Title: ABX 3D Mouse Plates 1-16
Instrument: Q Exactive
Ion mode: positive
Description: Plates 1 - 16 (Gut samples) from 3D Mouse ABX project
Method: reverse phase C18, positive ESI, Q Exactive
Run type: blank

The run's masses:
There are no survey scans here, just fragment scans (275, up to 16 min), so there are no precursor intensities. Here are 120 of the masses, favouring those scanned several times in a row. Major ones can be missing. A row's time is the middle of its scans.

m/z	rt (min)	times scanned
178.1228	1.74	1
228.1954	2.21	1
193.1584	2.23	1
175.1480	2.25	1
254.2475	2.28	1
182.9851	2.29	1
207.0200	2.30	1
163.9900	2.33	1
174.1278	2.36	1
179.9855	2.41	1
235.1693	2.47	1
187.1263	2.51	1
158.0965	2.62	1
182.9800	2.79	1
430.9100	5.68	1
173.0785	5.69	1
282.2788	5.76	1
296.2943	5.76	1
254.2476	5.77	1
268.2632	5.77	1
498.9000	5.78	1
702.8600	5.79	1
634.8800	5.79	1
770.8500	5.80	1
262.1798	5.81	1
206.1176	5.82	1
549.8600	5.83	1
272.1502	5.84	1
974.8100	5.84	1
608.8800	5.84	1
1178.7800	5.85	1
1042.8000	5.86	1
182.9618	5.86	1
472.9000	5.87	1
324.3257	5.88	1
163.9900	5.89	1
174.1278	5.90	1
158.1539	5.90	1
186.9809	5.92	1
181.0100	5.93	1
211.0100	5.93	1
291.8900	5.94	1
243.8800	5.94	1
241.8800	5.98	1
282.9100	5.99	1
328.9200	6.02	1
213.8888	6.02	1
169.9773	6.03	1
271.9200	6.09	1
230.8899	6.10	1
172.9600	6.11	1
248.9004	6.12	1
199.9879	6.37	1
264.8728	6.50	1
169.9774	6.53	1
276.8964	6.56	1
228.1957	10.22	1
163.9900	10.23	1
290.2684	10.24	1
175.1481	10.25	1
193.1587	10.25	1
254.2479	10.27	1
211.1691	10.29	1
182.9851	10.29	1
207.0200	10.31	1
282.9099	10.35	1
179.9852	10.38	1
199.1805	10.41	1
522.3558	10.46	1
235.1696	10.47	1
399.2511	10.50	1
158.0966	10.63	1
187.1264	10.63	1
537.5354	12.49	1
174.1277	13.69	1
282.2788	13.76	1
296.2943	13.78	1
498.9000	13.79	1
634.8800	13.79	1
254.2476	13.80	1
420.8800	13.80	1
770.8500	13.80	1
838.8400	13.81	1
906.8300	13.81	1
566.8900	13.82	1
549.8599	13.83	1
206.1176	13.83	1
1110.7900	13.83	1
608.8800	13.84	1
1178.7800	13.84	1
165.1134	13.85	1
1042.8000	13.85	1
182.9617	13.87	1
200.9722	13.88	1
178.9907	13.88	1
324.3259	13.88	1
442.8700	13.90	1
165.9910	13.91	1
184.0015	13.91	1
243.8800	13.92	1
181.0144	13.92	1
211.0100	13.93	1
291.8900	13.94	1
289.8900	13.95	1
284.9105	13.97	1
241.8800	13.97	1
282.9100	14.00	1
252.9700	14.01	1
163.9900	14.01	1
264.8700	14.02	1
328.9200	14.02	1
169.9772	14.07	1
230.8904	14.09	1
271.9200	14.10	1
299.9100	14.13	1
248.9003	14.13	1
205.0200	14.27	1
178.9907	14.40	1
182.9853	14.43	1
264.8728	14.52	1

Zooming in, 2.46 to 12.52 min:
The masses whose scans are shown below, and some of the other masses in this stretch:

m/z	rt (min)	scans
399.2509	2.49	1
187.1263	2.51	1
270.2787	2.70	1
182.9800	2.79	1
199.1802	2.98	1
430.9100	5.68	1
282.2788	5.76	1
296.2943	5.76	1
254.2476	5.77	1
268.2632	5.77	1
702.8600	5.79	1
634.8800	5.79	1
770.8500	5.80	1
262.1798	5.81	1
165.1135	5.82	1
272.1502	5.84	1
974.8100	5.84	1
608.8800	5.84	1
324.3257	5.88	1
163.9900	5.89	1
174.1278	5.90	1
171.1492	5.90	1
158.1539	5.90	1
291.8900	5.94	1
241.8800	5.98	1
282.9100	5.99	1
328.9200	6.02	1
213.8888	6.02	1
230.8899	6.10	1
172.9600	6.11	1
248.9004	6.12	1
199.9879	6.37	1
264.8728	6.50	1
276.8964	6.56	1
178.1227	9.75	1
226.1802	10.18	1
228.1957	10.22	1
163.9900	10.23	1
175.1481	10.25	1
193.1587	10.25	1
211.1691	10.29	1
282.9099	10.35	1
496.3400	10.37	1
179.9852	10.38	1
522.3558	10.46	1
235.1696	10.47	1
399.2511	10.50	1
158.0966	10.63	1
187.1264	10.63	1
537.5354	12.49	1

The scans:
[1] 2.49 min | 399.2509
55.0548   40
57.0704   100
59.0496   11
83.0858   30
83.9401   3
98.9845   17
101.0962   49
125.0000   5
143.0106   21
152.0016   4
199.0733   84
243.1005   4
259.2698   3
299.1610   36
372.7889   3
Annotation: [M+H]+ of C18H39O7P: Tri(butoxyethyl)phosphate, CCCCOCCOP(=O)(OCCOCCCC)OCCOCCCC, or an isomer much like it. Estimated probability 0.96. Likely class: Organic phosphoric acids and derivatives.
Peak formulas, by exact mass: 55.0548 C4H7+; 57.0704 C4H9+; 59.0496 C3H7O+; 83.0858 C6H11+; 98.9845 H4O4P+; 101.0962 C6H13O+; 125.0000 C2H6O4P+; 143.0106 C2H8O5P+; 199.0733 C6H16O5P+; 243.1005 C8H20O6P+; 299.1610 C12H28O6P+
Candidates for C18H39O7P [M+H]+, with the chance of each: Tri(butoxyethyl)phosphate, CCCCOCCOP(=O)(OCCOCCCC)OCCOCCCC 0.48; something else 0.52

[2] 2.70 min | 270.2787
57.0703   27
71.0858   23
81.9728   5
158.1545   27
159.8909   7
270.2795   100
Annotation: C17H36NO+; most likely C17H35NO as [M+H]+. No structure assigned. Estimated probability 0.97.
Peak formulas, by exact mass: 57.0703 C4H9+; 71.0858 C5H11+; 158.1545 C9H20NO+; 270.2795 precursor
Candidates for C17H35NO [M+H]+, with the chance of each: N,N-bis(2-ethylhexyl)formamide, CCCCC(CC)CN(C=O)CC(CC)CCCC 0.20; N,N-dioctylformamide, CCCCCCCCN(C=O)CCCCCCCC 0.06; N-octylnonanamide, CCCCCCCCNC(=O)CCCCCCCC 0.04; something else 0.70

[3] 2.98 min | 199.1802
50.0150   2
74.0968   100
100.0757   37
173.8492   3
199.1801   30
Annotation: C11H23N2O+; most likely C11H22N2O as [M+H]+. No structure assigned. Estimated probability 0.92. Likely class: Organic carbonic acids and derivatives.
Peak formulas, by exact mass: 74.0968 C4H12N+; 100.0757 C5H10NO+ (C6H13N lost); 199.1801 precursor
Candidates for C11H22N2O [M+H]+, with the chance of each: 3-cyclohexyl-1,1-diethylurea, CCN(CC)C(=O)NC1CCCCC1 0.47; something else 0.53

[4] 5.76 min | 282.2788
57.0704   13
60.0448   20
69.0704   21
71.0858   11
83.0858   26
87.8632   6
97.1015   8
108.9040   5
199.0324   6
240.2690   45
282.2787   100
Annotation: The ion is C18H36NO+. Estimated probability 1.00.
Peak formulas, by exact mass: 57.0704 C4H9+; 60.0448 C2H6NO+; 69.0704 C5H9+; 71.0858 C5H11+; 83.0858 C6H11+; 97.1015 C7H13+; 240.2690 C16H34N+ (C2H2O lost); 282.2787 precursor
Candidates, with the chance of each: N-[(E)-hexadec-2-enyl]acetamide, CCCCCCCCCCCCCC=CCNC(C)=O as [M+H]+ 0.26; N-[(2S,3R)-3-hydroxyhexadecan-2-yl]acetamide, CCCCCCCCCCCCCC(O)C(C)NC(C)=O as [M+H-H2O]+ 0.08; something else 0.66

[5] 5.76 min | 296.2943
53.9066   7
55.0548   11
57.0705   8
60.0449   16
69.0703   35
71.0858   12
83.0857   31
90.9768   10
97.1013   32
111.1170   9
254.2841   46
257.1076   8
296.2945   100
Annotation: The ion is C19H38NO+. Estimated probability 1.00.
Peak formulas, by exact mass: 55.0548 C4H7+; 57.0705 C4H9+; 60.0449 C2H6NO+; 69.0703 C5H9+; 71.0858 C5H11+; 83.0857 C6H11+; 97.1013 C7H13+; 111.1170 C8H15+; 254.2841 C17H36N+ (C2H2O lost); 296.2945 precursor

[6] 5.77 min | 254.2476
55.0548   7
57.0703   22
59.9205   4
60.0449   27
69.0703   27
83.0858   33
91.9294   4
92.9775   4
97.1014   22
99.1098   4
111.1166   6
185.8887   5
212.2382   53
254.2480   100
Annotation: The ion is C16H32NO+. Estimated probability 1.00.
Peak formulas, by exact mass: 55.0548 C4H7+; 57.0703 C4H9+; 60.0449 C2H6NO+; 69.0703 C5H9+; 83.0858 C6H11+; 97.1014 C7H13+; 111.1166 C8H15+; 212.2382 C14H30N+ (C2H2O lost); 254.2480 precursor

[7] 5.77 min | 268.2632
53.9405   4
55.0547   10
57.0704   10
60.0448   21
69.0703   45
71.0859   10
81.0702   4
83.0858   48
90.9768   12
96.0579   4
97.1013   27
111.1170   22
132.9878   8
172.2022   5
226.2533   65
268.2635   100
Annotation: Tentative composition C17H34NO+. Estimated probability 0.88.
Peak formulas, by exact mass: 55.0547 C4H7+; 57.0704 C4H9+; 60.0448 C2H6NO+; 69.0703 C5H9+; 71.0859 C5H11+; 81.0702 C6H9+; 83.0858 C6H11+; 97.1013 C7H13+; 111.1170 C8H15+; 226.2533 C15H32N+ (C2H2O lost); 268.2635 precursor

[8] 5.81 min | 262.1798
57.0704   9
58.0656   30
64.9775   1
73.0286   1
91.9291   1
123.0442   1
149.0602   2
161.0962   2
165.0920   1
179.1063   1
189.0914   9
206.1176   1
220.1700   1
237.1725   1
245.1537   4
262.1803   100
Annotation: The ion is C16H24NO2+. Estimated probability 1.00.
Peak formulas, by exact mass: 57.0704 C4H9+; 58.0656 C3H8N+; 149.0602 C9H9O2+; 161.0962 C11H13O+; 165.0920 C10H13O2+ (C6H11N lost); 189.0914 C12H13O2+ (C4H11N lost); 206.1176 C12H16NO2+ (C4H8 lost); 220.1700 C14H22NO+ (C2H2O lost); 245.1537 C16H21O2+ (NH3 lost); 262.1803 precursor

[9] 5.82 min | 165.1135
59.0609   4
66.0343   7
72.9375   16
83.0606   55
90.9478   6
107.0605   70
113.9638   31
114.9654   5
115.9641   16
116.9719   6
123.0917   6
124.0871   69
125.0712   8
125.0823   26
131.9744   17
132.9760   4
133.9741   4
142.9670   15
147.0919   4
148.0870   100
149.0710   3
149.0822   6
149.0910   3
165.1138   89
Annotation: The ion is C8H13N4+. Estimated probability 1.00.
Peak formulas, by exact mass: 59.0609 C2H7N2+; 66.0343 C4H4N+ (C4H9N3 lost); 83.0606 C4H7N2+ (C4H6N2 lost); 107.0605 C6H7N2+ (C2H6N2 lost); 123.0917 C7H11N2+ (CH2N2 lost); 124.0871 C6H10N3+ (C2H3N lost); 125.0823 C5H9N4+ (C3H4 lost); 148.0870 C8H10N3+ (NH3 lost); 149.0822 C7H9N4+ (CH4 lost); 165.1138 precursor

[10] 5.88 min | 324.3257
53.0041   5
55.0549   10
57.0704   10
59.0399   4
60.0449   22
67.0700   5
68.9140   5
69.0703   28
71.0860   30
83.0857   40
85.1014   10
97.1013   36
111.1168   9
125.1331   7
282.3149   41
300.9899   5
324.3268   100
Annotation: The ion is C21H42NO+. Estimated probability 1.00.
Peak formulas, by exact mass: 55.0549 C4H7+; 57.0704 C4H9+; 60.0449 C2H6NO+; 69.0703 C5H9+; 71.0860 C5H11+; 83.0857 C6H11+; 85.1014 C6H13+; 97.1013 C7H13+; 111.1168 C8H15+; 125.1331 C9H17+; 282.3149 C19H40N+ (C2H2O lost); 324.3268 precursor

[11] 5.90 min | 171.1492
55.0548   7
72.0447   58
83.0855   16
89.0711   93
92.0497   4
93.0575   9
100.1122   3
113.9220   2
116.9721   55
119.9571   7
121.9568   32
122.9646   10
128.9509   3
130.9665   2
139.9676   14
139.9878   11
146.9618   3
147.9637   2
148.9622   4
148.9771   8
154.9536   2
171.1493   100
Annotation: C9H19N2O+; most likely C9H18N2O as [M+H]+. No structure assigned. Estimated probability 0.94.
Peak formulas, by exact mass: 55.0548 C4H7+; 72.0447 C3H6NO+ (C6H13N lost); 83.0855 C6H11+ (C3H8N2O lost); 89.0711 C3H9N2O+ (C6H10 lost); 92.0497 C6H6N+; 171.1493 precursor
Candidates for C9H18N2O [M+H]+, with the chance of each: 3-Cyclohexyl-1,1-dimethylurea, CN(C)C(=O)NC1CCCCC1 0.17; 1-Cyclohexyl-3-ethylurea, CCNC(=O)NC1CCCCC1 0.04; something else 0.79

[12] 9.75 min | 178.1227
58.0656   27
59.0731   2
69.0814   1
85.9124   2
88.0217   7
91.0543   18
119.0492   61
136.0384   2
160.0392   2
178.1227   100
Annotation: The ion is C11H16NO+. Estimated probability 1.00. Likely class: Benzene and substituted derivatives.
Peak formulas, by exact mass: 58.0656 C3H8N+; 91.0543 C7H7+ (C4H9NO lost); 119.0492 C8H7O+ (C3H9N lost); 178.1227 precursor
Candidates for C11H16NO [M]+, with the chance of each: (3-formylphenyl)methyl-trimethylazanium, C[N+](C)(C)Cc1cccc(C=O)c1 0.18; (2-formylphenyl)methyl-trimethylazanium, C[N+](C)(C)Cc1ccccc1C=O 0.18; trimethyl(phenacyl)azanium, C[N+](C)(C)CC(=O)c1ccccc1 0.16; (4-formylphenyl)methyl-trimethylazanium, C[N+](C)(C)Cc1ccc(C=O)cc1 0.04; something else 0.44

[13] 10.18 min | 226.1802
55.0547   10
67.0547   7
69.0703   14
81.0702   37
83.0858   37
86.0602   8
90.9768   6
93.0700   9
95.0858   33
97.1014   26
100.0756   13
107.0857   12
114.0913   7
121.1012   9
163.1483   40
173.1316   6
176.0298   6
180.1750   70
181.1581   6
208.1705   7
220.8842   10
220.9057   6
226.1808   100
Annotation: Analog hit: FA 13:1;O2 | [M+H-H2O]+ | delta -0.9840 | +HN -O. 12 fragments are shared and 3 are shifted. Ion formula C13H24NO2+. The formula is firmer than the structure.
Peak formulas, by exact mass: 55.0547 C4H7+; 67.0547 C5H7+; 69.0703 C5H9+; 81.0702 C6H9+; 83.0858 C6H11+; 93.0700 C7H9+; 95.0858 C7H11+; 97.1014 C7H13+; 100.0756 C5H10NO+; 107.0857 C8H11+; 114.0913 C6H12NO+; 121.1012 C9H13+; 163.1483 C12H19+ (CH5NO2 lost); 180.1750 C12H22N+ (CH2O2 lost); 181.1581 C12H21O+ (CH3NO lost); 226.1808 precursor

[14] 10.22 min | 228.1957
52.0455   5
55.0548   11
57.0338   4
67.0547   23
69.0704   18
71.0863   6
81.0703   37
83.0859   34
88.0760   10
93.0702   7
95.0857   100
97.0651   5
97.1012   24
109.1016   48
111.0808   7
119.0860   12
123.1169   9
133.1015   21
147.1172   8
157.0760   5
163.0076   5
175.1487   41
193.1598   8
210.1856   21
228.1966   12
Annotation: The ion is C13H26NO2+. Estimated probability 1.00.
Peak formulas, by exact mass: 55.0548 C4H7+; 57.0338 C3H5O+; 67.0547 C5H7+; 69.0704 C5H9+; 71.0863 C5H11+; 81.0703 C6H9+; 83.0859 C6H11+; 88.0760 C4H10NO+; 93.0702 C7H9+; 95.0857 C7H11+; 97.0651 C6H9O+; 97.1012 C7H13+; 109.1016 C8H13+; 111.0808 C7H11O+; 119.0860 C9H11+; 123.1169 C9H15+; 133.1015 C10H13+; 147.1172 C11H15+; 175.1487 C13H19+ (2 H2O + NH3 lost); 193.1598 C13H21O+ (H2O + NH3 lost); 210.1856 C13H24NO+ (H2O lost); 228.1966 precursor

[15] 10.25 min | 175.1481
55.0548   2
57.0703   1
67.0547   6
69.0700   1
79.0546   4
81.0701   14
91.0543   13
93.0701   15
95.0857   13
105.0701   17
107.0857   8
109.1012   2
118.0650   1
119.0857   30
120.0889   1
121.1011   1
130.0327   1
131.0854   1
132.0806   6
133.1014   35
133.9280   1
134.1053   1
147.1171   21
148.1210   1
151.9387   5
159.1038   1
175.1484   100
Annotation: The ion is C13H19+. Possibly formed in the source. Estimated probability 1.00.
Peak formulas, by exact mass: 55.0548 C4H7+; 67.0547 C5H7+; 79.0546 C6H7+ (C7H12 lost); 81.0701 C6H9+ (C7H10 lost); 91.0543 C7H7+ (C6H12 lost); 93.0701 C7H9+ (C6H10 lost); 95.0857 C7H11+ (C6H8 lost); 105.0701 C8H9+ (C5H10 lost); 107.0857 C8H11+ (C5H8 lost); 109.1012 C8H13+ (C5H6 lost); 119.0857 C9H11+ (C4H8 lost); 133.1014 C10H13+ (C3H6 lost); 147.1171 C11H15+ (C2H4 lost); 175.1484 precursor

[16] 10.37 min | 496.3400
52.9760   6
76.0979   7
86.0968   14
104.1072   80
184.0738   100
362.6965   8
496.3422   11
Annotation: lysophosphatidylcholine; LPC 16:0; C24H50NO7P; [M+H]+.
Peak formulas, by exact mass: 86.0968 C5H12N+; 104.1072 C5H14NO+; 184.0738 C5H15NO4P+; 496.3422 precursor

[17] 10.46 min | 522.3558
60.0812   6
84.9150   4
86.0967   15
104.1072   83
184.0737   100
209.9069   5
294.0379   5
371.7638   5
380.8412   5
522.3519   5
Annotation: [M+H]+ of LPC 18:1, C26H52NO7P (rule-based lipid annotation).
Peak formulas, by exact mass: 60.0812 C3H10N+; 86.0967 C5H12N+; 104.1072 C5H14NO+; 184.0737 C5H15NO4P+; 522.3519 precursor

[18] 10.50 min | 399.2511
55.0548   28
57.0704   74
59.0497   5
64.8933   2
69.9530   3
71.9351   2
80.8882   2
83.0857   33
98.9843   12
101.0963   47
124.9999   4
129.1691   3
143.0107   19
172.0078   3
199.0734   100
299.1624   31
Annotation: [M+H]+ of C18H39O7P: Tri(butoxyethyl)phosphate, CCCCOCCOP(=O)(OCCOCCCC)OCCOCCCC, or an isomer much like it. Estimated probability 0.96. Likely class: Organic phosphoric acids and derivatives.
Peak formulas, by exact mass: 55.0548 C4H7+; 57.0704 C4H9+; 59.0497 C3H7O+; 83.0857 C6H11+; 98.9843 H4O4P+; 101.0963 C6H13O+; 124.9999 C2H6O4P+; 143.0107 C2H8O5P+; 199.0734 C6H16O5P+; 299.1624 C12H28O6P+
Candidates for C18H39O7P [M+H]+, with the chance of each: Tri(butoxyethyl)phosphate, CCCCOCCOP(=O)(OCCOCCCC)OCCOCCCC 0.48; something else 0.52

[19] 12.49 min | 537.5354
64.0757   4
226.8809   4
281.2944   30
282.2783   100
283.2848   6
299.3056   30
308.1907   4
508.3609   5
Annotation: C34H69N2O2+; most likely C34H68N2O2 as [M+H]+. No structure assigned. Estimated probability 0.99. Likely class: Fatty Acyls.
Peak formulas, by exact mass: 281.2944 C18H37N2+; 282.2783 C18H36NO+; 299.3056 C18H39N2O+
Candidates for C34H68N2O2 [M+H]+, with the chance of each: N-[2-(hexadecanoylamino)ethyl]hexadecanamide, CCCCCCCCCCCCCCCC(=O)NCCNC(=O)CCCCCCCCCCCCCCC 0.57; something else 0.43

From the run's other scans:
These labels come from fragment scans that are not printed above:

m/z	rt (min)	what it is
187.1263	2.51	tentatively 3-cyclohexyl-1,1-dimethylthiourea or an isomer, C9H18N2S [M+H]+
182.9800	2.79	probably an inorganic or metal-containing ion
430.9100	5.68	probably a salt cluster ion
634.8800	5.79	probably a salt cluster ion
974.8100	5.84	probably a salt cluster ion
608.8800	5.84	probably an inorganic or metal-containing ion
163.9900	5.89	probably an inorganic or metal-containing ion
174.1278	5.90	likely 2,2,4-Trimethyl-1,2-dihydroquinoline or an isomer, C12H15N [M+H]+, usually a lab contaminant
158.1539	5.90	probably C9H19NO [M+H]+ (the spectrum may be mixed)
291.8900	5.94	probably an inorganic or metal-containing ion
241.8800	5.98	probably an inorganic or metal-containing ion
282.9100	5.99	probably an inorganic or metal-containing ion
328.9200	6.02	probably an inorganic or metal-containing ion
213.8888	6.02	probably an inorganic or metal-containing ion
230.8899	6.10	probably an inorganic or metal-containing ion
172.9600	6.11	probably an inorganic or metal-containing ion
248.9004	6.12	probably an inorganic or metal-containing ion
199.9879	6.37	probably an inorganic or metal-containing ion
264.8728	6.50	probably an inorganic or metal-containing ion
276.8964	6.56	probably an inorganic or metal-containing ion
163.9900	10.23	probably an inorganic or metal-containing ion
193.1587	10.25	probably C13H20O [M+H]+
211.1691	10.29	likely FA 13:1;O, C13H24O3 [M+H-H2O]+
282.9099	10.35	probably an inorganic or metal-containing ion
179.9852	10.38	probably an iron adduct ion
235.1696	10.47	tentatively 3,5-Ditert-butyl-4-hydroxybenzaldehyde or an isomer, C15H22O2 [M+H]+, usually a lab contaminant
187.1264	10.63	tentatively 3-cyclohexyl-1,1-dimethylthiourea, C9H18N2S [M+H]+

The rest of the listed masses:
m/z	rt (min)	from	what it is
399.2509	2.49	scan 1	Tri(butoxyethyl)phosphate or an isomer, C18H39O7P [M+H]+, usually a lab contaminant
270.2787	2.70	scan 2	probably C17H35NO [M+H]+
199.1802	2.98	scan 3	probably C11H22N2O [M+H]+
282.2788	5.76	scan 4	C18H36NO+
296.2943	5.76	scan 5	C19H38NO+
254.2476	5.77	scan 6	C16H32NO+
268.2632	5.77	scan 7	tentatively C17H34NO+
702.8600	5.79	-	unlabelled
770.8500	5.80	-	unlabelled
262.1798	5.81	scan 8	C16H24NO2+
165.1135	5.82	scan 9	C8H13N4+
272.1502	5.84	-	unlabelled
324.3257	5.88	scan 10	C21H42NO+
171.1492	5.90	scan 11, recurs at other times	probably C9H18N2O [M+H]+ (perhaps background, or a peak's tail)
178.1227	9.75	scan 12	C11H16NO+
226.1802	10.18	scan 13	C13H24NO2+
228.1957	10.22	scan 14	C13H26NO2+
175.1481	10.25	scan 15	C13H19+
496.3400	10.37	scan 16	LPC 16:0, C24H50NO7P [M+H]+
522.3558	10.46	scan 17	LPC 18:1, C26H52NO7P [M+H]+
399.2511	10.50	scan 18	Tri(butoxyethyl)phosphate or an isomer, C18H39O7P [M+H]+, usually a lab contaminant
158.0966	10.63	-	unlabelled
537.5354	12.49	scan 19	probably C34H68N2O2 [M+H]+